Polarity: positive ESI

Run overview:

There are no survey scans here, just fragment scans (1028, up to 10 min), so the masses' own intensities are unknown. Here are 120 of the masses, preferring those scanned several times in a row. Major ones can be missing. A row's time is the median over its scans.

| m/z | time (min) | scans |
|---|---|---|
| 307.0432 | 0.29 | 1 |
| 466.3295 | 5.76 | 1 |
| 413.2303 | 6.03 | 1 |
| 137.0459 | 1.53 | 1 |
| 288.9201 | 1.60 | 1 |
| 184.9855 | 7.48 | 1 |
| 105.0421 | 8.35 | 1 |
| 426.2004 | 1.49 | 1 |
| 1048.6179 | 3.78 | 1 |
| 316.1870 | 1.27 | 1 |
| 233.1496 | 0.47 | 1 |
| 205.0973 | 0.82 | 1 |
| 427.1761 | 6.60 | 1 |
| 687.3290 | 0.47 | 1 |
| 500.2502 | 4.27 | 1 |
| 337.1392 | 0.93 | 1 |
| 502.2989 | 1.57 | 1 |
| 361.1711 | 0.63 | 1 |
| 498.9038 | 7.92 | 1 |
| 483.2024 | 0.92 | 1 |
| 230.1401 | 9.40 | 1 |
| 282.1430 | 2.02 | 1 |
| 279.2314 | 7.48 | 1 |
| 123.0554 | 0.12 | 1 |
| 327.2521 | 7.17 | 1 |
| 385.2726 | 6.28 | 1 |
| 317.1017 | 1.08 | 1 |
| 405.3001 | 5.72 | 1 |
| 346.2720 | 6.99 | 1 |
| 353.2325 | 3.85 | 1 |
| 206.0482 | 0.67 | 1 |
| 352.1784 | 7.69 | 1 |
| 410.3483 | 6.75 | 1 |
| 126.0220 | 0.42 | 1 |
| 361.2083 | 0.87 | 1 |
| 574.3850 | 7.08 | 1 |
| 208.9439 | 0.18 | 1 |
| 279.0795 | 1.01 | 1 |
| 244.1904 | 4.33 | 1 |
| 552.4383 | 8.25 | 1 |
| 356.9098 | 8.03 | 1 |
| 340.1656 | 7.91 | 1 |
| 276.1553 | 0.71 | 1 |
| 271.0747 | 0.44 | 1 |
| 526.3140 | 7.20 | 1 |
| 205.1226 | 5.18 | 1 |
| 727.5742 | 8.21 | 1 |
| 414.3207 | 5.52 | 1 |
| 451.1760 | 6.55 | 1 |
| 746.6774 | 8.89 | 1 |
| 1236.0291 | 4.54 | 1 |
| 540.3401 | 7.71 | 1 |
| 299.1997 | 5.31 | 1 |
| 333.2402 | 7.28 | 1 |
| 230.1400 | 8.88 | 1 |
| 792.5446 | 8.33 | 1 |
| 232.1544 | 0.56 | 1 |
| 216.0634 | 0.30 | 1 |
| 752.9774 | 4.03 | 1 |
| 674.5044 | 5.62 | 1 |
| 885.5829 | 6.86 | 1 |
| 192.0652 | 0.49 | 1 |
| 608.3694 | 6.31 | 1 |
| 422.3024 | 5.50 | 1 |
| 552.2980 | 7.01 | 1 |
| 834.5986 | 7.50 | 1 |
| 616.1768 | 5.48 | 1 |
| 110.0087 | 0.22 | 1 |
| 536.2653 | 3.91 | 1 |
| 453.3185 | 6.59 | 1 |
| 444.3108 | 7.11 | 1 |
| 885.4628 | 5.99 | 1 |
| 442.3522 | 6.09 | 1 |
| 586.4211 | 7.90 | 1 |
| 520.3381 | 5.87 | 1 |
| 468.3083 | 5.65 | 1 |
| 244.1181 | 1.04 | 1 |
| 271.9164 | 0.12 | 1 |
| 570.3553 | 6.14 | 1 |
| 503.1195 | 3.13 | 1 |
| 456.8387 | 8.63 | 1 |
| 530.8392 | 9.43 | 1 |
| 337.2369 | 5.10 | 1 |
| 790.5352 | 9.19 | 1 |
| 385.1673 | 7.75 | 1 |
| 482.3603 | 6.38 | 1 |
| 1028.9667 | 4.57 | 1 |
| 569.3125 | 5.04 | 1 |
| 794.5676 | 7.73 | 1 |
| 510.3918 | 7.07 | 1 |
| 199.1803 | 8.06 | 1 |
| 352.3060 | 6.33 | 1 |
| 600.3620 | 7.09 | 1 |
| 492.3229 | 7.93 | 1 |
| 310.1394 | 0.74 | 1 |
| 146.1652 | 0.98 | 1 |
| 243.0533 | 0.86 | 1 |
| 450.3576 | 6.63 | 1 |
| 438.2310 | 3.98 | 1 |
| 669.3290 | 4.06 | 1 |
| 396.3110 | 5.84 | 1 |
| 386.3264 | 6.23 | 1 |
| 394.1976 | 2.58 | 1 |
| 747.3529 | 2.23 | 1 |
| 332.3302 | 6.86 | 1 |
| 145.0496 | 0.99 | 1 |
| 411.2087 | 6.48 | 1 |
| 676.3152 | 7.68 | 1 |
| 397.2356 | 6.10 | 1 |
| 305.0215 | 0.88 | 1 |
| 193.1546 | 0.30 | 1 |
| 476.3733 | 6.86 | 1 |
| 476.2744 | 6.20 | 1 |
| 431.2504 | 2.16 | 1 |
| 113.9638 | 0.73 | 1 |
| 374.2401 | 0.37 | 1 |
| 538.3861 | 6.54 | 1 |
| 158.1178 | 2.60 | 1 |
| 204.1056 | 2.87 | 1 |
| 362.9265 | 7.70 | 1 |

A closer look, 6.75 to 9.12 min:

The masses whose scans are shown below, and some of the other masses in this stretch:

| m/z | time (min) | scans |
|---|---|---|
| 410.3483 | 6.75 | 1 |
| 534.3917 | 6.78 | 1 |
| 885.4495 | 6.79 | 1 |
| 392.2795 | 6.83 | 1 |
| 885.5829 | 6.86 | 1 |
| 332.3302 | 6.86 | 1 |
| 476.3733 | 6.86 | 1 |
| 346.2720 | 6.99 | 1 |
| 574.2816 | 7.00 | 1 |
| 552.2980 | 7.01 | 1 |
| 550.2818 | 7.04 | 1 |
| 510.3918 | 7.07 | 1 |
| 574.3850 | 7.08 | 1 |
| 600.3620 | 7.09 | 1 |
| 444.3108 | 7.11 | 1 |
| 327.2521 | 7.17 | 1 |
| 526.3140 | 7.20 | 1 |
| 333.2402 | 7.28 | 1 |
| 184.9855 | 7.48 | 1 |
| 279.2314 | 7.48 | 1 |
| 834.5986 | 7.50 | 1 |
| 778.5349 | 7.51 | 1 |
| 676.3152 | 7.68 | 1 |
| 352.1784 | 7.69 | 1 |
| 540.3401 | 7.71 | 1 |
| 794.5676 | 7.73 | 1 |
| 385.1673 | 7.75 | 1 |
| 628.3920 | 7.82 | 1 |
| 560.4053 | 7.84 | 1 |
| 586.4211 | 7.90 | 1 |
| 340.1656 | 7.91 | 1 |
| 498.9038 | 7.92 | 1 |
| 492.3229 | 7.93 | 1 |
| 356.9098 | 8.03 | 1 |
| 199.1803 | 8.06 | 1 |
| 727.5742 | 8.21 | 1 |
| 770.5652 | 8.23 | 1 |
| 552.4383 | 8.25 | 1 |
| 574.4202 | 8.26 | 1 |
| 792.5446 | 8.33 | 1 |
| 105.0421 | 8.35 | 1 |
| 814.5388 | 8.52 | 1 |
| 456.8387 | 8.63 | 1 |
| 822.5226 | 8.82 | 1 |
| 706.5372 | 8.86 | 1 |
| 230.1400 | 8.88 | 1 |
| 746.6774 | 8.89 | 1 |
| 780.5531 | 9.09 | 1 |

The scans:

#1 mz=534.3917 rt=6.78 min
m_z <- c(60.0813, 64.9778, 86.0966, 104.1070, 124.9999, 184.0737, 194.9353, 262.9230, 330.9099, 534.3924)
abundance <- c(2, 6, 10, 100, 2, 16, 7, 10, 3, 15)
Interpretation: Composition C28H57NO6P+; not identified further. Estimated probability 0.99. Likely class: Glycerophospholipids.
Assigned peaks: 86.0966 C5H12N+; 104.1070 C5H14NO+; 184.0737 C5H15NO4P+; 534.3924 C28H57NO6P+ precursor

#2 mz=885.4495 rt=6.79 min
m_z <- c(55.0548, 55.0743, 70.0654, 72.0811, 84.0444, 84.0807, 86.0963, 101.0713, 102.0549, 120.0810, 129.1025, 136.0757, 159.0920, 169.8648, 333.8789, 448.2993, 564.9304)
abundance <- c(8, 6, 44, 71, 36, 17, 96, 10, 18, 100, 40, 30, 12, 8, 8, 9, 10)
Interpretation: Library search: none. No formula scored well. By mass alone: 159.0920 C10H11N2+, 136.0757 C8H10NO+, 129.1025 C6H13N2O+, 120.0810 C8H10N+, 102.0549 C4H8NO2+, 101.0713 C4H9N2O+, 86.0963 C5H12N+, 84.0807 C5H10N+, 84.0444 C4H6NO+, 72.0811 C4H10N+, 70.0654 C4H8N+, 55.0548 C4H7+. Possible markers: 136.0757 (tyrosine immonium), 120.0810 (phenylalanine immonium), 86.0963 (leucine or isoleucine immonium).

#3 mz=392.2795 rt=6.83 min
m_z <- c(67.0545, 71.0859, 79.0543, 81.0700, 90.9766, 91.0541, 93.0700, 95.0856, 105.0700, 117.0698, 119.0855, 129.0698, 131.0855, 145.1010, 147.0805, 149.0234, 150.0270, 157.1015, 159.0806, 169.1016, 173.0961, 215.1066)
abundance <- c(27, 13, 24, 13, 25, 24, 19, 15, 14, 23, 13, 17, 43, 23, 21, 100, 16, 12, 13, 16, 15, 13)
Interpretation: Composition C23H38NO4+; not identified further. Estimated probability 0.98.
Assigned peaks: 67.0545 C5H7+; 71.0859 C5H11+; 79.0543 C6H7+; 81.0700 C6H9+; 91.0541 C7H7+; 93.0700 C7H9+; 95.0856 C7H11+; 105.0700 C8H9+; 117.0698 C9H9+; 119.0855 C9H11+; 129.0698 C10H9+; 131.0855 C10H11+; 145.1010 C11H13+; 147.0805 C10H11O+; 149.0234 C8H5O3+; 157.1015 C12H13+; 159.0806 C11H11O+; 169.1016 C13H13+; 173.0961 C12H13O+; 215.1066 C14H15O2+

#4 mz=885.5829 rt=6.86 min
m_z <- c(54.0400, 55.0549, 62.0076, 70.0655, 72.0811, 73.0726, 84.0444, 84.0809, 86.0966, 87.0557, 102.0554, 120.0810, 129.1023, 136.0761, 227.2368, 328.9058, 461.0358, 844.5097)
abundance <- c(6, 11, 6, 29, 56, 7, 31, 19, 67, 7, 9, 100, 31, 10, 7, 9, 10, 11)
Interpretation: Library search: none. No formula scored well. By mass alone: 136.0761 C8H10NO+, 129.1023 C6H13N2O+, 120.0810 C8H10N+, 102.0554 C4H8NO2+, 87.0557 C3H7N2O+, 86.0966 C5H12N+, 84.0809 C5H10N+, 84.0444 C4H6NO+, 72.0811 C4H10N+, 70.0655 C4H8N+, 55.0549 C4H7+. Possible markers: 120.0810 (phenylalanine immonium), 86.0966 (leucine or isoleucine immonium), 84.0809 (lysine or pipecolate immonium).

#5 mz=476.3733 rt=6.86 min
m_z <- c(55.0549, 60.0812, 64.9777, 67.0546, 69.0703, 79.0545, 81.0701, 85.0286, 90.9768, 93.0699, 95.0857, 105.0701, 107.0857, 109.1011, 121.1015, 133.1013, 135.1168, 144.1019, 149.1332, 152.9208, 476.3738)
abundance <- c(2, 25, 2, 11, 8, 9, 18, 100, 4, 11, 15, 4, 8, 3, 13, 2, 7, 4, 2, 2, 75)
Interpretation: Composition C29H50NO4+; not identified further. Estimated probability 1.00. Likely class: Fatty Acyls.
Assigned peaks: 60.0812 C3H10N+; 67.0546 C5H7+; 69.0703 C5H9+; 79.0545 C6H7+; 81.0701 C6H9+; 85.0286 C4H5O2+; 93.0699 C7H9+; 95.0857 C7H11+; 107.0857 C8H11+; 121.1015 C9H13+; 135.1168 C10H15+; 476.3738 C29H50NO4+ precursor

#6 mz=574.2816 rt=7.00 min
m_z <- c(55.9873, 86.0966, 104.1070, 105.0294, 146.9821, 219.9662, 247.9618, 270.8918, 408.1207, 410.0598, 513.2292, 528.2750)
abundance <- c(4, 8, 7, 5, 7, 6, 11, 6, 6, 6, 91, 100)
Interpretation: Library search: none. No formula scored well. Mass differences fit CH2O2 to 528.2750. By mass alone: 104.1070 C5H14NO+, 86.0966 C5H12N+.

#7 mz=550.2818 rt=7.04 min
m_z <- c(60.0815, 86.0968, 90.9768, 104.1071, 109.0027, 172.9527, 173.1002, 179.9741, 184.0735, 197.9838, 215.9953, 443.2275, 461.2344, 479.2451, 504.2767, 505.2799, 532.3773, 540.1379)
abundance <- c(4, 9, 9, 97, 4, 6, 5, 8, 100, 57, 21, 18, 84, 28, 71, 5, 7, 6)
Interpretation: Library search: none. No formula scored well. Mass differences fit CH2O2 to 504.2767. By mass alone: 104.1071 C5H14NO+, 86.0968 C5H12N+. Possible markers: 104.1071 (choline).

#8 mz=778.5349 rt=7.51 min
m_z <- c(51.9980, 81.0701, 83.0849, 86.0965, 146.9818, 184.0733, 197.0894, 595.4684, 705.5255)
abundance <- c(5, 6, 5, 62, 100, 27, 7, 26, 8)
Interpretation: C42H78NNaO8P+; most likely C42H78NO8P as [M+Na]+. No structure assigned. Estimated probability 0.94.
Assigned peaks: 81.0701 C6H9+; 83.0849 C6H11+; 86.0965 C5H12N+; 146.9818 C2H5NaO4P+

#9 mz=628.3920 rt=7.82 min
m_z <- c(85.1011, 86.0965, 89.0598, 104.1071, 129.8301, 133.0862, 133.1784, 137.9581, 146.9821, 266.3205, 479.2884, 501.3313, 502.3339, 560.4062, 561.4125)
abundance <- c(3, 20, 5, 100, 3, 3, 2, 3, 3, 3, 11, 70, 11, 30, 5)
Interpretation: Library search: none. No formula scored well. By mass alone: 104.1071 C5H14NO+, 86.0965 C5H12N+. Possible markers: 104.1071 (choline), 86.0965 (leucine or isoleucine immonium).

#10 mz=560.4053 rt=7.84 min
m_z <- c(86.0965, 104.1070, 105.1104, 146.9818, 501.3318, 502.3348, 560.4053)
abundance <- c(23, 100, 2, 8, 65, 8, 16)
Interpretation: Composition C28H60NNaO6P+; not identified further. Estimated probability 0.99. Likely class: Glycerophospholipids.
Assigned peaks: 86.0965 C5H12N+; 104.1070 C5H14NO+; 146.9818 C2H5NaO4P+; 501.3318 C25H51NaO6P+; 560.4053 C28H60NNaO6P+ precursor

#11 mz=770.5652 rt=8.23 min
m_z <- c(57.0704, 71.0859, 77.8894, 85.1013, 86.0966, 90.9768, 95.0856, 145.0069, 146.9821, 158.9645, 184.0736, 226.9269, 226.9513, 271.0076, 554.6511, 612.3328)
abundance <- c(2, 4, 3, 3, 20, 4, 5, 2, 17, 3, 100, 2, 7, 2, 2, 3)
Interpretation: C43H81NO8P+; most likely C43H80NO8P as [M+H]+. No structure assigned. Estimated probability 0.93. Likely class: Glycerophospholipids.
Assigned peaks: 71.0859 C5H11+; 86.0966 C5H12N+; 95.0856 C7H11+; 184.0736 C5H15NO4P+

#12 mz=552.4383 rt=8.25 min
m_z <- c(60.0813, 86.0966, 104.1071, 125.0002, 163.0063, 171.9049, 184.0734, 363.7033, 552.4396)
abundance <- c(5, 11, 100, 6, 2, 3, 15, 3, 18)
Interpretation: A weak lead: LPC O-21:0, C29H62NO6P, [M+H]+. Estimated probability 0.69.
Assigned peaks: 60.0813 C3H10N+; 86.0966 C5H12N+; 104.1071 C5H14NO+; 125.0002 C2H6O4P+; 184.0734 C5H15NO4P+; 552.4396 C29H63NO6P+ precursor

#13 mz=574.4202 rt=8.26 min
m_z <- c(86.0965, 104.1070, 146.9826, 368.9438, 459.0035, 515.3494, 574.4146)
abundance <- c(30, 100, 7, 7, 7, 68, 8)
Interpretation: Comes out with scan 12, and together they fit one molecule, C29H62NO6P, as [M+H]+ there and [M+Na]+ here. A weak lead: LPC O-21:0, C29H62NO6P, [M+Na]+. Estimated probability 0.56.
Assigned peaks: 86.0965 C5H12N+; 104.1070 C5H14NO+; 146.9826 C2H5NaO4P+; 515.3494 C26H53NaO6P+; 574.4146 C29H62NNaO6P+ precursor

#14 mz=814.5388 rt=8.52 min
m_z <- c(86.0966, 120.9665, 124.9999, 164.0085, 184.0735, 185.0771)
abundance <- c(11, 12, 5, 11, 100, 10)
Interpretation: Level 4: C47H77NO8P+.
Assigned peaks: 86.0966 C5H12N+; 124.9999 C2H6O4P+; 184.0735 C5H15NO4P+

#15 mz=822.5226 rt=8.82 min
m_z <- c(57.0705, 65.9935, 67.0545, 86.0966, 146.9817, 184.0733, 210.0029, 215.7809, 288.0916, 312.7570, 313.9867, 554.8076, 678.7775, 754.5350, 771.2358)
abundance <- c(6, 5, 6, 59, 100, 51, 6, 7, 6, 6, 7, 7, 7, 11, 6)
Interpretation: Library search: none. No formula scored well. By mass alone: 86.0966 C5H12N+, 67.0545 C5H7+, 57.0705 C4H9+.

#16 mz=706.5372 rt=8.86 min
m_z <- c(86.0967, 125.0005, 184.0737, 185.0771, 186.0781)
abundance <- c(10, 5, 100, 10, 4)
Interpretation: PC 30:0, C38H76NO8P, [M+H]+; phosphatidylcholine by its class-specific fragments.
Assigned peaks: 86.0967 C5H12N+; 125.0005 C2H6O4P+; 184.0737 C5H15NO4P+

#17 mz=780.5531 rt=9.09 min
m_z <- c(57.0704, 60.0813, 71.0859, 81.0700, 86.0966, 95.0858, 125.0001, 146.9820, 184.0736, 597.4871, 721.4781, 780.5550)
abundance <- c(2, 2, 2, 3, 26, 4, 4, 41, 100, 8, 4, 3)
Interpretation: Composition C42H80NNaO8P+; not identified further. Estimated probability 0.99. Likely class: Glycerophospholipids.
Assigned peaks: 86.0966 C5H12N+; 146.9820 C2H5NaO4P+; 780.5550 C42H80NNaO8P+ precursor

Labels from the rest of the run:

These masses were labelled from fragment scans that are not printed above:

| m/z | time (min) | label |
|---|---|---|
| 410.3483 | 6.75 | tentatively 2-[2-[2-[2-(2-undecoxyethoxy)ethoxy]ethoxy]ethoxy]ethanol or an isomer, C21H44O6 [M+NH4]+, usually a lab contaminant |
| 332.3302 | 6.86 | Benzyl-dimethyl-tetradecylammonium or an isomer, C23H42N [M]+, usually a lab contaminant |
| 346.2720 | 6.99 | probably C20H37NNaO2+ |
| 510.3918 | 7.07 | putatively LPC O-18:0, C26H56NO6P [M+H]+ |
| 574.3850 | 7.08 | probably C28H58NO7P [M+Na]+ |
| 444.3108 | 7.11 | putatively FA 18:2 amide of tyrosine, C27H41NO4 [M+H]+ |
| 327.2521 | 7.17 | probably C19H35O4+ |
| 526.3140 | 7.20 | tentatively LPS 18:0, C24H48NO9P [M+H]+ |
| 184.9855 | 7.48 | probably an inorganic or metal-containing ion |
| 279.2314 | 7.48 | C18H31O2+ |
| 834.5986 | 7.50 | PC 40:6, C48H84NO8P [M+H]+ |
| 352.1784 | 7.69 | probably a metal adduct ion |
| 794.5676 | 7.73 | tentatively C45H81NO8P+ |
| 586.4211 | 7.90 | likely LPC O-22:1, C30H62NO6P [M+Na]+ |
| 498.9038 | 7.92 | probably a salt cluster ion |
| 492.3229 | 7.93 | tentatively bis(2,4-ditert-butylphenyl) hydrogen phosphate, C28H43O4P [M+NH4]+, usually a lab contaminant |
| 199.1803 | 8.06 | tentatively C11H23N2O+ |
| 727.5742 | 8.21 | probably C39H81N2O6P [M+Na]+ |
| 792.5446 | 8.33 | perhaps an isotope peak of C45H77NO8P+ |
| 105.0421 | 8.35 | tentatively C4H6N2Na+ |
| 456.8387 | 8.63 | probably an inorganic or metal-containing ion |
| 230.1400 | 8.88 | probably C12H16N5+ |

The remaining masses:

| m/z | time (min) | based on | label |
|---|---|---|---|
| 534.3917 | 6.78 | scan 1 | C28H57NO6P+ |
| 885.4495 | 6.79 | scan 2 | unknown |
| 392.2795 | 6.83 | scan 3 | C23H38NO4+ |
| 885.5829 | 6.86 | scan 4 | unknown |
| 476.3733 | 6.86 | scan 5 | C29H50NO4+ |
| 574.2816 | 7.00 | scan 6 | unknown |
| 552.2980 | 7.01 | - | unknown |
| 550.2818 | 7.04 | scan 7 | unknown |
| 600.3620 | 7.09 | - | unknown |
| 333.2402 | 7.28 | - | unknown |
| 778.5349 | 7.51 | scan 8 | probably C42H78NO8P [M+Na]+ |
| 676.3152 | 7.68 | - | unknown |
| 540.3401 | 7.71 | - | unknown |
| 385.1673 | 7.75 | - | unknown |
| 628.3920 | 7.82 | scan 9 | unknown |
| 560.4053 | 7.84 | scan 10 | C28H60NNaO6P+ |
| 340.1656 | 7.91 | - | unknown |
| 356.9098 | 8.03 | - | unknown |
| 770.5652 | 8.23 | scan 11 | probably C43H80NO8P [M+H]+ |
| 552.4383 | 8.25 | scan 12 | tentatively LPC O-21:0, C29H62NO6P [M+H]+ |
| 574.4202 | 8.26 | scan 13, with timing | probably [M+Na]+ of the molecule that gives 552.4383 (tentatively LPC O-21:0) |
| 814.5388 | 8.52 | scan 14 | C47H77NO8P+ |
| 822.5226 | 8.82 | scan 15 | unknown |
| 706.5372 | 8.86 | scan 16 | PC 30:0, C38H76NO8P [M+H]+ |
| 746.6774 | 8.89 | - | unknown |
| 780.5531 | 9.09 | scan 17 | C42H80NNaO8P+ |

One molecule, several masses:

- At 8.25 min, 2 masses probably come from one molecule, tentatively LPC O-21:0 (C29H62NO6P): 552.4383 [M+H]+ and 574.4202 [M+Na]+.